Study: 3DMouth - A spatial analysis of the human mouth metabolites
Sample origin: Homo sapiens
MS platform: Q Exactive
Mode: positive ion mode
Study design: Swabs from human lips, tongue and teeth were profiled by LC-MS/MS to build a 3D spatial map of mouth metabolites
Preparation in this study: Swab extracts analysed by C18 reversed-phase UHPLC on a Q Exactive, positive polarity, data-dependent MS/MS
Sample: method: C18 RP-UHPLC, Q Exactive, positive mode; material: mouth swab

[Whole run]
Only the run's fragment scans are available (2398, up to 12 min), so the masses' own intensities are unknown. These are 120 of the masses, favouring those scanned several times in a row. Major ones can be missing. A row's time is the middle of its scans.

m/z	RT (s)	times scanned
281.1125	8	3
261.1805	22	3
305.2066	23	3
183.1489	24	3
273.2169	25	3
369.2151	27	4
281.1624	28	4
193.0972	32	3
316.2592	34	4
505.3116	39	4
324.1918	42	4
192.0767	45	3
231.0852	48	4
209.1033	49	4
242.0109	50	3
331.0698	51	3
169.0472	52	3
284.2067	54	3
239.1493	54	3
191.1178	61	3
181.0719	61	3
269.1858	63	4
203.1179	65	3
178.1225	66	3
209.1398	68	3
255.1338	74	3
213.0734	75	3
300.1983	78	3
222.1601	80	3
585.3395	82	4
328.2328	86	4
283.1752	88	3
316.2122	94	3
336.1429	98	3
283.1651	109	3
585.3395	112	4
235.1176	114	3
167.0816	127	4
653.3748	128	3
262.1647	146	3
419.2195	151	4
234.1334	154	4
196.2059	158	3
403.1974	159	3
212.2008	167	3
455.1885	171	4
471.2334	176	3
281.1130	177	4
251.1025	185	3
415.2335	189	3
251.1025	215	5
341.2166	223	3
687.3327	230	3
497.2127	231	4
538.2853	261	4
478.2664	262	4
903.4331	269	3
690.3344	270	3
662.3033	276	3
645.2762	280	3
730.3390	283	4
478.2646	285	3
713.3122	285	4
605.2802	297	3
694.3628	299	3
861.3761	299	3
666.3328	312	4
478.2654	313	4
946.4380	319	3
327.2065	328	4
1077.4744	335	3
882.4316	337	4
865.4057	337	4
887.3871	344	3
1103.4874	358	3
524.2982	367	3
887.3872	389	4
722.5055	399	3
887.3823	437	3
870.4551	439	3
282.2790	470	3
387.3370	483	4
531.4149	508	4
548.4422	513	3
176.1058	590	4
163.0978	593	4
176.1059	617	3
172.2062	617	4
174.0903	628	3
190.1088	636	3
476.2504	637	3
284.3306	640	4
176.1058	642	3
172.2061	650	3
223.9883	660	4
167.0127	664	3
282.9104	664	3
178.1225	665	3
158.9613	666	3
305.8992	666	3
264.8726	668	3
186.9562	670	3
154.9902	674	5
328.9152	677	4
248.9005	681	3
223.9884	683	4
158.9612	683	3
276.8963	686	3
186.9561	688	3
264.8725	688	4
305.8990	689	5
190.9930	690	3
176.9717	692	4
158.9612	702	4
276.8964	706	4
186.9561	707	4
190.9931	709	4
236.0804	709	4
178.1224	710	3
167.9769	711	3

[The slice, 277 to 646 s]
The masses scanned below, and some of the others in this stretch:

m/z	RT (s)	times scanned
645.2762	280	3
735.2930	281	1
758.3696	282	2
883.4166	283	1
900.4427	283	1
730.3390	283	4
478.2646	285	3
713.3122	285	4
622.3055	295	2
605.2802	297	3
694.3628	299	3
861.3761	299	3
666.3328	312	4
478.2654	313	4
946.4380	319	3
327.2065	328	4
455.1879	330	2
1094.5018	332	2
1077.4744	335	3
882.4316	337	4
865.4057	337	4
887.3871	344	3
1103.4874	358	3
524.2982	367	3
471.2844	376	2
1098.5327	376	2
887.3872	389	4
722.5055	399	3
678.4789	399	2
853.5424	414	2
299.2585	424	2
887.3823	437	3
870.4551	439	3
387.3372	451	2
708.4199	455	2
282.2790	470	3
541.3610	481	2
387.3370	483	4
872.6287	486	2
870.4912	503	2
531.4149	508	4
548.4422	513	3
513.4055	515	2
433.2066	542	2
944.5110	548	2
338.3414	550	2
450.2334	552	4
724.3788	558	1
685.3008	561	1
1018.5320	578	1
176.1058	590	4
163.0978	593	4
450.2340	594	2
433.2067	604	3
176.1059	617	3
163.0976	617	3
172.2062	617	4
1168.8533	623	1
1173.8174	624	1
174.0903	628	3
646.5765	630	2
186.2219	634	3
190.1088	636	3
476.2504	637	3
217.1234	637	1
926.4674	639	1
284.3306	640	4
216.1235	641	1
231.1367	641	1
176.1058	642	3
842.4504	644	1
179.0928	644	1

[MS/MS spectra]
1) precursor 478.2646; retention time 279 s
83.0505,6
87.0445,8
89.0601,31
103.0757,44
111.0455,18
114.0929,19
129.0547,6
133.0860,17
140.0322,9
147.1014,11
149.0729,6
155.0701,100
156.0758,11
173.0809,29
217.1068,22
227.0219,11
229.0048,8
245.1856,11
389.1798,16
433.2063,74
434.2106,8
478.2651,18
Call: C22H40NO10+; most likely C22H36O10 as [M+NH4]+. No structure assigned. A better scan would help confirm this. Estimated probability 0.83.
Peaks: 478.2651 precursor | 433.2063 C20H33O10+ (C2H7N lost) | 389.1798 C18H29O9+ (C4H11NO lost) | 217.1068 C10H17O5+ | 173.0809 C8H13O4+ | 147.1014 C7H15O3+ | 133.0860 C6H13O3+ | 129.0547 C6H9O3+ | 111.0455 C6H7O2+ | 103.0757 C5H11O2+ | 89.0601 C4H9O2+ | 87.0445 C4H7O2+ | 83.0505 C5H7O+

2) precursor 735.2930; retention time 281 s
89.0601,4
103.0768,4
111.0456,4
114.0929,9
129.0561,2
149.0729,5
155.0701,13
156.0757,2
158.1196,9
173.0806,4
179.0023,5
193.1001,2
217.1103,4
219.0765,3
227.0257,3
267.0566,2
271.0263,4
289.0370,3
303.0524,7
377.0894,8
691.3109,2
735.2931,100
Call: By mass alone: 158.1196 C8H16NO2+, 89.0601 C4H9O2+. Possible markers: 89.0601 (polyethylene glycol unit).

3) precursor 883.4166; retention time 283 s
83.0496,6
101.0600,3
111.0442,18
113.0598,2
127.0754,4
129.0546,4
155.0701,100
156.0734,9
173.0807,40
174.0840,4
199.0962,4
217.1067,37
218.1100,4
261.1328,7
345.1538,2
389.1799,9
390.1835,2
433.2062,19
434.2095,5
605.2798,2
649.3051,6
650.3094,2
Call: Tentative composition C40H67O21+. Estimated probability 0.54.
Peaks: 649.3051 C30H49O15+ | 261.1328 C12H21O6+ | 217.1067 C10H17O5+ | 173.0807 C8H13O4+ | 129.0546 C6H9O3+ | 127.0754 C7H11O2+ | 111.0442 C6H7O2+ | 83.0496 C5H7O+

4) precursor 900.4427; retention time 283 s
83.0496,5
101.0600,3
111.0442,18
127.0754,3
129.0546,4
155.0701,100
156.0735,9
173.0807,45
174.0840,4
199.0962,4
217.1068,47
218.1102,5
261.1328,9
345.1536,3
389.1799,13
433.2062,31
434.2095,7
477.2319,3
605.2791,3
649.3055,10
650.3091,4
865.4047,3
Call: C40H70NO21+; most likely C40H66O21 as [M+NH4]+. No structure assigned. Estimated probability 0.85.
Peaks: 649.3055 C30H49O15+ | 261.1328 C12H21O6+ | 217.1068 C10H17O5+ | 173.0807 C8H13O4+ | 129.0546 C6H9O3+ | 111.0442 C6H7O2+ | 83.0496 C5H7O+

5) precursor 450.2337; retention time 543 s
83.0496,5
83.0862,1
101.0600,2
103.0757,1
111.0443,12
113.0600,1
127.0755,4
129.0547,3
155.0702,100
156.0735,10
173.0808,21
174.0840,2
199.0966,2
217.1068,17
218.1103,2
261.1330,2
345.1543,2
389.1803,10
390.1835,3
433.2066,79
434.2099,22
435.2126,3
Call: Likely 1,4,7,14,17,20-hexaoxacyclohexacosane-8,13,21,26-tetrone, O=C1CCCCC(=O)OCCOCCOC(=O)CCCCC(=O)OCCOCCO1 (C20H32O10, [M+NH4]+). Estimated probability 0.74. Likely class: Carboxylic acids and derivatives.
Peaks: 433.2066 C20H33O10+ (NH3 lost) | 389.1803 C18H29O9+ (C2H7NO lost) | 217.1068 C10H17O5+ | 173.0808 C8H13O4+ | 111.0443 C6H7O2+ | 83.0496 C5H7O+
Candidates for C20H32O10 [M+NH4]+, with the chance of each: 1,4,7,14,17,20-hexaoxacyclohexacosane-8,13,21,26-tetrone, O=C1CCCCC(=O)OCCOCCOC(=O)CCCCC(=O)OCCOCCO1: 0.74 | something else: 0.26

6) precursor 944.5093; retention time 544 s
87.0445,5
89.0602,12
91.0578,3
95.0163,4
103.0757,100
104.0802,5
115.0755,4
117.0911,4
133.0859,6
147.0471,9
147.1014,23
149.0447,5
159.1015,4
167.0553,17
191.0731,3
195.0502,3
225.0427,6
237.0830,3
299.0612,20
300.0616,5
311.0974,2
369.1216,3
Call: By mass alone: 89.0602 C4H9O2+, 87.0445 C4H7O2+.

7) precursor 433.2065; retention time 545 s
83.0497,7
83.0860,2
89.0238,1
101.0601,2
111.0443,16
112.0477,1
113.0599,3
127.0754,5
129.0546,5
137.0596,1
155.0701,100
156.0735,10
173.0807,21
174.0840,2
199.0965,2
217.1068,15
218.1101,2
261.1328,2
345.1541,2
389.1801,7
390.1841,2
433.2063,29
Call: Tentatively 1,4,7,14,17,20-hexaoxacyclohexacosane-8,13,21,26-tetrone, O=C1CCCCC(=O)OCCOCCOC(=O)CCCCC(=O)OCCOCCO1 (C20H32O10, [M+H]+). Estimated probability 0.67. Likely class: Carboxylic acids and derivatives.
Peaks: 433.2063 precursor | 389.1801 C18H29O9+ (C2H4O lost) | 217.1068 C10H17O5+ | 173.0807 C8H13O4+ | 129.0546 C6H9O3+ | 127.0754 C7H11O2+ | 111.0443 C6H7O2+ | 83.0497 C5H7O+
Candidates for C20H32O10 [M+H]+, with the chance of each: 1,4,7,14,17,20-hexaoxacyclohexacosane-8,13,21,26-tetrone, O=C1CCCCC(=O)OCCOCCOC(=O)CCCCC(=O)OCCOCCO1: 0.67 | something else: 0.33

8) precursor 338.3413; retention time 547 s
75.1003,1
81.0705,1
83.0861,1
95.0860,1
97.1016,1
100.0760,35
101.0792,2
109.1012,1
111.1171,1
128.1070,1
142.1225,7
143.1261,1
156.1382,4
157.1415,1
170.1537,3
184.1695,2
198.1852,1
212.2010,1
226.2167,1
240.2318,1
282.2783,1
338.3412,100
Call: C22H44NO+; most likely C22H43NO as [M+H]+. No structure assigned. Estimated probability 0.87.
Peaks: 338.3412 precursor | 198.1852 C12H24NO+ | 184.1695 C11H22NO+ | 170.1537 C10H20NO+ | 156.1382 C9H18NO+ | 142.1225 C8H16NO+ | 100.0760 C5H10NO+ | 83.0861 C6H11+

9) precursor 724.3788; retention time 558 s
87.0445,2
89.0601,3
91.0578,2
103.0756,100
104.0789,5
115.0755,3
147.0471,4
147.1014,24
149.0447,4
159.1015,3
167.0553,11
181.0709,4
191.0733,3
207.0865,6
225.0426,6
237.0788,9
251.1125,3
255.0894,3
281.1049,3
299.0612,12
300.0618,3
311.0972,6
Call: Tentative formulas, best first: C33H58NO16+, score 0.13; C30H62NO16S+, score 0.12.

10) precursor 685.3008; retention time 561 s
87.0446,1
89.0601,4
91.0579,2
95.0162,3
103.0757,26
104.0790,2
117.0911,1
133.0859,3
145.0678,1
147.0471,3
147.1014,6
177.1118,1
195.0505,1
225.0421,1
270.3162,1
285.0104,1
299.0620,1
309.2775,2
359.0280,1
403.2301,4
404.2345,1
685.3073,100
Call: By mass alone: 89.0601 C4H9O2+, 87.0446 C4H7O2+. Possible markers: 89.0601 (polyethylene glycol unit).

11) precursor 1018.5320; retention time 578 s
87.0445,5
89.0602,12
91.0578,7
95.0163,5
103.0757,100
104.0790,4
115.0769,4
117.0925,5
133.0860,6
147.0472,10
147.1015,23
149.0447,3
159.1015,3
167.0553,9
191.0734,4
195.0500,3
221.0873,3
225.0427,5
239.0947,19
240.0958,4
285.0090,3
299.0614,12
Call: By mass alone: 89.0602 C4H9O2+, 87.0445 C4H7O2+.

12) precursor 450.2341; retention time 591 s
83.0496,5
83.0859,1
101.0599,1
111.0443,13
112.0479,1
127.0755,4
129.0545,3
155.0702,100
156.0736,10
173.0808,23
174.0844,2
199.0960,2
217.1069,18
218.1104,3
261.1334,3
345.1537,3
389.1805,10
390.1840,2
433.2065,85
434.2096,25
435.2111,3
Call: Likely 1,4,7,14,17,20-hexaoxacyclohexacosane-8,13,21,26-tetrone, O=C1CCCCC(=O)OCCOCCOC(=O)CCCCC(=O)OCCOCCO1 (C20H32O10, [M+NH4]+). Estimated probability 0.74.
Peaks: 433.2065 C20H33O10+ (NH3 lost) | 389.1805 C18H29O9+ (C2H7NO lost) | 217.1069 C10H17O5+ | 173.0808 C8H13O4+ | 111.0443 C6H7O2+ | 83.0496 C5H7O+
Candidates for C20H32O10 [M+NH4]+, with the chance of each: 1,4,7,14,17,20-hexaoxacyclohexacosane-8,13,21,26-tetrone, O=C1CCCCC(=O)OCCOCCOC(=O)CCCCC(=O)OCCOCCO1: 0.74 | something else: 0.26

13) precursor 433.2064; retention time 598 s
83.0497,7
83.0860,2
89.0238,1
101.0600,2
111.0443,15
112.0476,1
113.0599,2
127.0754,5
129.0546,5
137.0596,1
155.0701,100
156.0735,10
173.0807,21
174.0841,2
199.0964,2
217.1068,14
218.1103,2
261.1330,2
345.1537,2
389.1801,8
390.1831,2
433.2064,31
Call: Tentatively 1,4,7,14,17,20-hexaoxacyclohexacosane-8,13,21,26-tetrone, O=C1CCCCC(=O)OCCOCCOC(=O)CCCCC(=O)OCCOCCO1 (C20H32O10, [M+H]+). Estimated probability 0.67.
Peaks: 433.2064 precursor | 389.1801 C18H29O9+ (C2H4O lost) | 217.1068 C10H17O5+ | 173.0807 C8H13O4+ | 129.0546 C6H9O3+ | 127.0754 C7H11O2+ | 111.0443 C6H7O2+ | 83.0497 C5H7O+
Candidates for C20H32O10 [M+H]+, with the chance of each: 1,4,7,14,17,20-hexaoxacyclohexacosane-8,13,21,26-tetrone, O=C1CCCCC(=O)OCCOCCOC(=O)CCCCC(=O)OCCOCCO1: 0.67 | something else: 0.33

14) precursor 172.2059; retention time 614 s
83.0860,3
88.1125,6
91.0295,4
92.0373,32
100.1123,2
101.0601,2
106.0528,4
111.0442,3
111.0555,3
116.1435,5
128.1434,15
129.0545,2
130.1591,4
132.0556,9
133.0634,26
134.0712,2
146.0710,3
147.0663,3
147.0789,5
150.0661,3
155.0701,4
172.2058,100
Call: Tentative composition C11H26N+. This spectrum alone may not be enough to confirm it.

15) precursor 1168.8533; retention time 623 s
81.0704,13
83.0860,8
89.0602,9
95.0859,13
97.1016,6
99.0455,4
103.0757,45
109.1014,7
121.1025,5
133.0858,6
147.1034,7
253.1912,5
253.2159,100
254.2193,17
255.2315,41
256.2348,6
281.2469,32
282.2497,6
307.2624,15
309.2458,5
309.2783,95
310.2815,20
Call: By mass alone: 121.1025 C9H13+, 97.1016 C7H13+, 89.0602 C4H9O2+, 83.0860 C6H11+.

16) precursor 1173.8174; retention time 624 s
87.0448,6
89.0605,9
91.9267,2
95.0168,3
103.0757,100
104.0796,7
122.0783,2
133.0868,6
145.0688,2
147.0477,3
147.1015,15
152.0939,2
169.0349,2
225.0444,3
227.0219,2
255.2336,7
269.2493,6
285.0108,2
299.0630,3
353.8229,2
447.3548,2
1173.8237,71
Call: By mass alone: 89.0605 C4H9O2+, 87.0448 C4H7O2+.

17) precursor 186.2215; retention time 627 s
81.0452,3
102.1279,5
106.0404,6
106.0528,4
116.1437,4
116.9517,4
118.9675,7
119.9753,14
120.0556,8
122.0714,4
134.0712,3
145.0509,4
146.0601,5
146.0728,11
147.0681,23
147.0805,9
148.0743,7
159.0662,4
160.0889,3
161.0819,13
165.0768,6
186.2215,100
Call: Tentative composition C12H28N+. Possibly formed in the source.

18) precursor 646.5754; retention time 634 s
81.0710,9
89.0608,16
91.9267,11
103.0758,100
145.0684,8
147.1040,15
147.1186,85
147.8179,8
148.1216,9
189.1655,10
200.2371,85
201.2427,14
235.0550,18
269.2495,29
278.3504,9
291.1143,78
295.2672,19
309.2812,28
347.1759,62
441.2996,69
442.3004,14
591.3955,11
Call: Tentative composition C41H76NO4+. A better scan would help confirm this. Estimated probability 0.69.
Peaks: 309.2812 C20H37O2+ | 295.2672 C19H35O2+ | 269.2495 C17H33O2+ | 200.2371 C13H30N+ | 189.1655 C14H21+ | 147.1186 C11H15+ | 103.0758 C5H11O2+ | 81.0710 C6H9+

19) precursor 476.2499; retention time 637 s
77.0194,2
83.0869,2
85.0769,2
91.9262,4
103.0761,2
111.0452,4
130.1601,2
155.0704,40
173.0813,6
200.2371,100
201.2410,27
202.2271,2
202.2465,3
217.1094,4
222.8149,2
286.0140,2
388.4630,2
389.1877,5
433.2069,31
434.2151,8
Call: Tentative formulas, best first: C22H38NO10+, score 0.26.

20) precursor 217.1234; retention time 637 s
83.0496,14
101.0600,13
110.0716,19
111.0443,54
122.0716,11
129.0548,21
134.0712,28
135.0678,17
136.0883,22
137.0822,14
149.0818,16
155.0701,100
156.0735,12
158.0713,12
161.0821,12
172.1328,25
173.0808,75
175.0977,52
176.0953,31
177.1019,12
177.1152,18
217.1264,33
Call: No annotation.

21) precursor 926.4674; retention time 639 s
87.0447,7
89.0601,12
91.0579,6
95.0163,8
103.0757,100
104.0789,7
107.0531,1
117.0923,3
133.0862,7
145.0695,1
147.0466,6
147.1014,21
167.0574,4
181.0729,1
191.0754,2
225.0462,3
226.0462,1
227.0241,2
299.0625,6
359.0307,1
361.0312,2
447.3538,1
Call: By mass alone: 89.0601 C4H9O2+, 87.0447 C4H7O2+.

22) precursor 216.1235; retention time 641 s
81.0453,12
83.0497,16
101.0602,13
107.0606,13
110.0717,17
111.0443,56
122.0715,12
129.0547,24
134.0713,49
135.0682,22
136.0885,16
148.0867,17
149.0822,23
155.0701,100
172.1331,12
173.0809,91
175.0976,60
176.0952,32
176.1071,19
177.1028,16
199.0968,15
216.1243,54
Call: Precursor loses NH3 to 199.0968, CO2 to 172.1331. Tentative formulas, best first: C10H18NO4+, score 0.61. If C10H18NO4+: peaks explained: 199.0968 C10H15O4+, 175.0976 C8H15O4+, 173.0809 C8H13O4+, 172.1331 C9H18NO2+, 149.0822 C6H13O4+, 129.0547 C6H9O3+, 111.0443 C6H7O2+, 101.0602 C5H9O2+, 83.0497 C5H7O+.

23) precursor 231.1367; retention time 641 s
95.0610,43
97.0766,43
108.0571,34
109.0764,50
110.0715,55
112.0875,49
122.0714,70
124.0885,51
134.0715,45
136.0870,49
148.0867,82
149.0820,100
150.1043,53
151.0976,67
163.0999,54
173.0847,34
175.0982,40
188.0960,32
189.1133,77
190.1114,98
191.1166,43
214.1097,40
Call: Precursor loses NH3 to 214.1097.

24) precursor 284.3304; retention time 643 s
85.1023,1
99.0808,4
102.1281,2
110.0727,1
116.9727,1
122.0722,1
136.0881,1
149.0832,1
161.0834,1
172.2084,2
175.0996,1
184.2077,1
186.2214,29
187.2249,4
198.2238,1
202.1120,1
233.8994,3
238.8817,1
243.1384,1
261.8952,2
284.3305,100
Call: Tentative composition C19H42N+. A better scan would help confirm this. Estimated probability 0.81.
Peaks: 284.3305 precursor | 186.2214 C12H28N+ (C7H14 lost) | 172.2084 C11H26N+ | 102.1281 C6H16N+

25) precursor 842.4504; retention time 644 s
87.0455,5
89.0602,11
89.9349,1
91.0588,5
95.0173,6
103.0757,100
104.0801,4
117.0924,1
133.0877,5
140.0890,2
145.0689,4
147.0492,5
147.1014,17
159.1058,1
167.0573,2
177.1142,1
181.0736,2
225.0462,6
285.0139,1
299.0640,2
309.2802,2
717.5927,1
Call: By mass alone: 89.0602 C4H9O2+, 87.0455 C4H7O2+.

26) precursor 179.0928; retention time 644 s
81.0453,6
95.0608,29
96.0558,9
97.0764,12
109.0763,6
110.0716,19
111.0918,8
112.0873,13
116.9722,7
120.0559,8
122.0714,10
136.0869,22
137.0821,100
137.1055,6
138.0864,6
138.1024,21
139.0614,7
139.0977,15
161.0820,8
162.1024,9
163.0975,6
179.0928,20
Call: C8H11N4O+; most likely C8H10N4O as [M+H]+. No structure assigned. Estimated probability 0.85.
Peaks: 179.0928 precursor | 161.0820 C8H9N4+ (H2O lost) | 139.0614 C5H7N4O+ (C3H4 lost) | 137.0821 C6H9N4+ (C2H2O lost) | 136.0869 C7H10N3+ (HNCO lost) | 122.0714 C6H8N3+ (C2H3NO lost) | 120.0559 C6H6N3+ (C2H5NO lost) | 112.0873 C5H10N3+ (C3HNO lost) | 111.0918 C6H11N2+ (C2N2O lost) | 110.0716 C5H8N3+ (C3H3NO lost) | 109.0763 C6H9N2+ (C2H2N2O lost) | 97.0764 C5H9N2+ (C3H2N2O lost) | 96.0558 C4H6N3+ (C4H5NO lost) | 95.0608 C5H7N2+ (C3H4N2O lost) | 81.0453 C4H5N2+ (C4H6N2O lost)

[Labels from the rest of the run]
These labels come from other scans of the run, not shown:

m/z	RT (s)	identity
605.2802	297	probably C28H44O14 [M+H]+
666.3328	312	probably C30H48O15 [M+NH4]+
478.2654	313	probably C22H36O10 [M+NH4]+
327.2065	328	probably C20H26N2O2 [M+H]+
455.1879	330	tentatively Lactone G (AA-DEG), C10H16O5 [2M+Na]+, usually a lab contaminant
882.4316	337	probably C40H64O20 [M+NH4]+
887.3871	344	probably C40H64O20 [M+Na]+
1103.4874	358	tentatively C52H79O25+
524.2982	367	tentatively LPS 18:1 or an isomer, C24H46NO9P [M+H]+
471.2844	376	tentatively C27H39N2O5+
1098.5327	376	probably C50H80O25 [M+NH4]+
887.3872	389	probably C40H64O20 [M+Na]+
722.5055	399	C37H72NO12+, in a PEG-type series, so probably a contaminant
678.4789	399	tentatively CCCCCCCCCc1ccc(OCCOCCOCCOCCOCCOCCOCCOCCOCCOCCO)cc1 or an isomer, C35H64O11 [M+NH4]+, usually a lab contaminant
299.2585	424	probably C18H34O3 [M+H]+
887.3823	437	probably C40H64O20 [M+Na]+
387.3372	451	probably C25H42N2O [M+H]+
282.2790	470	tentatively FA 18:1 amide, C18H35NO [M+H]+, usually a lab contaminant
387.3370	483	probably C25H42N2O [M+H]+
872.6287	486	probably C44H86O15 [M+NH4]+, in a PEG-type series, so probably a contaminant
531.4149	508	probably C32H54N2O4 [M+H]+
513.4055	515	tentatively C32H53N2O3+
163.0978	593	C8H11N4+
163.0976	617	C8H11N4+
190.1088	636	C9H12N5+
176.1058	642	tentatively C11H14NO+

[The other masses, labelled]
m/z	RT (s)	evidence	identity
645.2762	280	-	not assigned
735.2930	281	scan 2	not assigned
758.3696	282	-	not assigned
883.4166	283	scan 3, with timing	probably [M+H]+ of the molecule that gives 900.4427 (C40H66O21)
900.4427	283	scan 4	probably C40H66O21 [M+NH4]+
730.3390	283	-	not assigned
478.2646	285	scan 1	probably C22H36O10 [M+NH4]+
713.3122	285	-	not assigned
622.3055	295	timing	probably [M+NH4]+ of the molecule that gives 605.2802 (C28H44O14)
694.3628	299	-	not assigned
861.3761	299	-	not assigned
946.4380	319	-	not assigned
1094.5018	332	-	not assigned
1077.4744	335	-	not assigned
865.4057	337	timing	probably [M+H]+ of the molecule that gives 882.4316 (C40H64O20)
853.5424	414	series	likely a PEG-type polymer or detergent, one of a series with steps of C2H4O
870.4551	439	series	likely a PEG-type polymer or detergent, one of a series with steps of C2H4O
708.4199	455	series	likely a PEG-type polymer or detergent, one of a series with steps of C2H4O
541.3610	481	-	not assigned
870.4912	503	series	likely a PEG-type polymer or detergent, one of a series with steps of C2H4O
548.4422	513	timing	probably [M+NH4]+ of the molecule that gives 531.4149 (C32H54N2O4)
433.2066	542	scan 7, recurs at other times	tentatively 1,4,7,14,17,20-hexaoxacyclohexacosane-8,13,21,26-tetrone, C20H32O10 [M+H]+, usually a lab contaminant (perhaps background, or a peak's tail)
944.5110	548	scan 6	not assigned
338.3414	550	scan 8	probably C22H43NO [M+H]+
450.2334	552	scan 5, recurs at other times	likely 1,4,7,14,17,20-hexaoxacyclohexacosane-8,13,21,26-tetrone, C20H32O10 [M+NH4]+, usually a lab contaminant (perhaps background, or a peak's tail)
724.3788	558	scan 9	not assigned
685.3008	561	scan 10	not assigned
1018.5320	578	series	likely a PEG-type polymer or detergent, one of a series with steps of C2H4O
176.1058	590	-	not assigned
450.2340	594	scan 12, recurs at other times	likely 1,4,7,14,17,20-hexaoxacyclohexacosane-8,13,21,26-tetrone, C20H32O10 [M+NH4]+, usually a lab contaminant (perhaps background, or a peak's tail)
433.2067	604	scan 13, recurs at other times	tentatively 1,4,7,14,17,20-hexaoxacyclohexacosane-8,13,21,26-tetrone, C20H32O10 [M+H]+, usually a lab contaminant (perhaps background, or a peak's tail)
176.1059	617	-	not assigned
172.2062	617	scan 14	tentatively C11H26N+
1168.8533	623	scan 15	not assigned
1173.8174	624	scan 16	not assigned
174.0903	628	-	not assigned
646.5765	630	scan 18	tentatively C41H76NO4+
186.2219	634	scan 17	tentatively C12H28N+
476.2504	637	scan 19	not assigned
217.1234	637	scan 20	not assigned
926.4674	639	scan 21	not assigned
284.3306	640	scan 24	tentatively C19H42N+
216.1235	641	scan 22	not assigned
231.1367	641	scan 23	not assigned
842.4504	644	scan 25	not assigned
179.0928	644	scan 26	probably C8H10N4O [M+H]+

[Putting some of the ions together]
- At 283 s, 2 masses probably come from one molecule, C40H66O21: 900.4427 [M+NH4]+ and 883.4166 [M+H]+.
- At 297 s, 2 masses probably come from one molecule, C28H44O14: 605.2802 [M+H]+ and 622.3055 [M+NH4]+.
- At 337 s, 2 masses probably come from one molecule, C40H64O20: 882.4316 [M+NH4]+ and 865.4057 [M+H]+.
- At 508 s, 2 masses probably come from one molecule, C32H54N2O4: 531.4149 [M+H]+ and 548.4422 [M+NH4]+.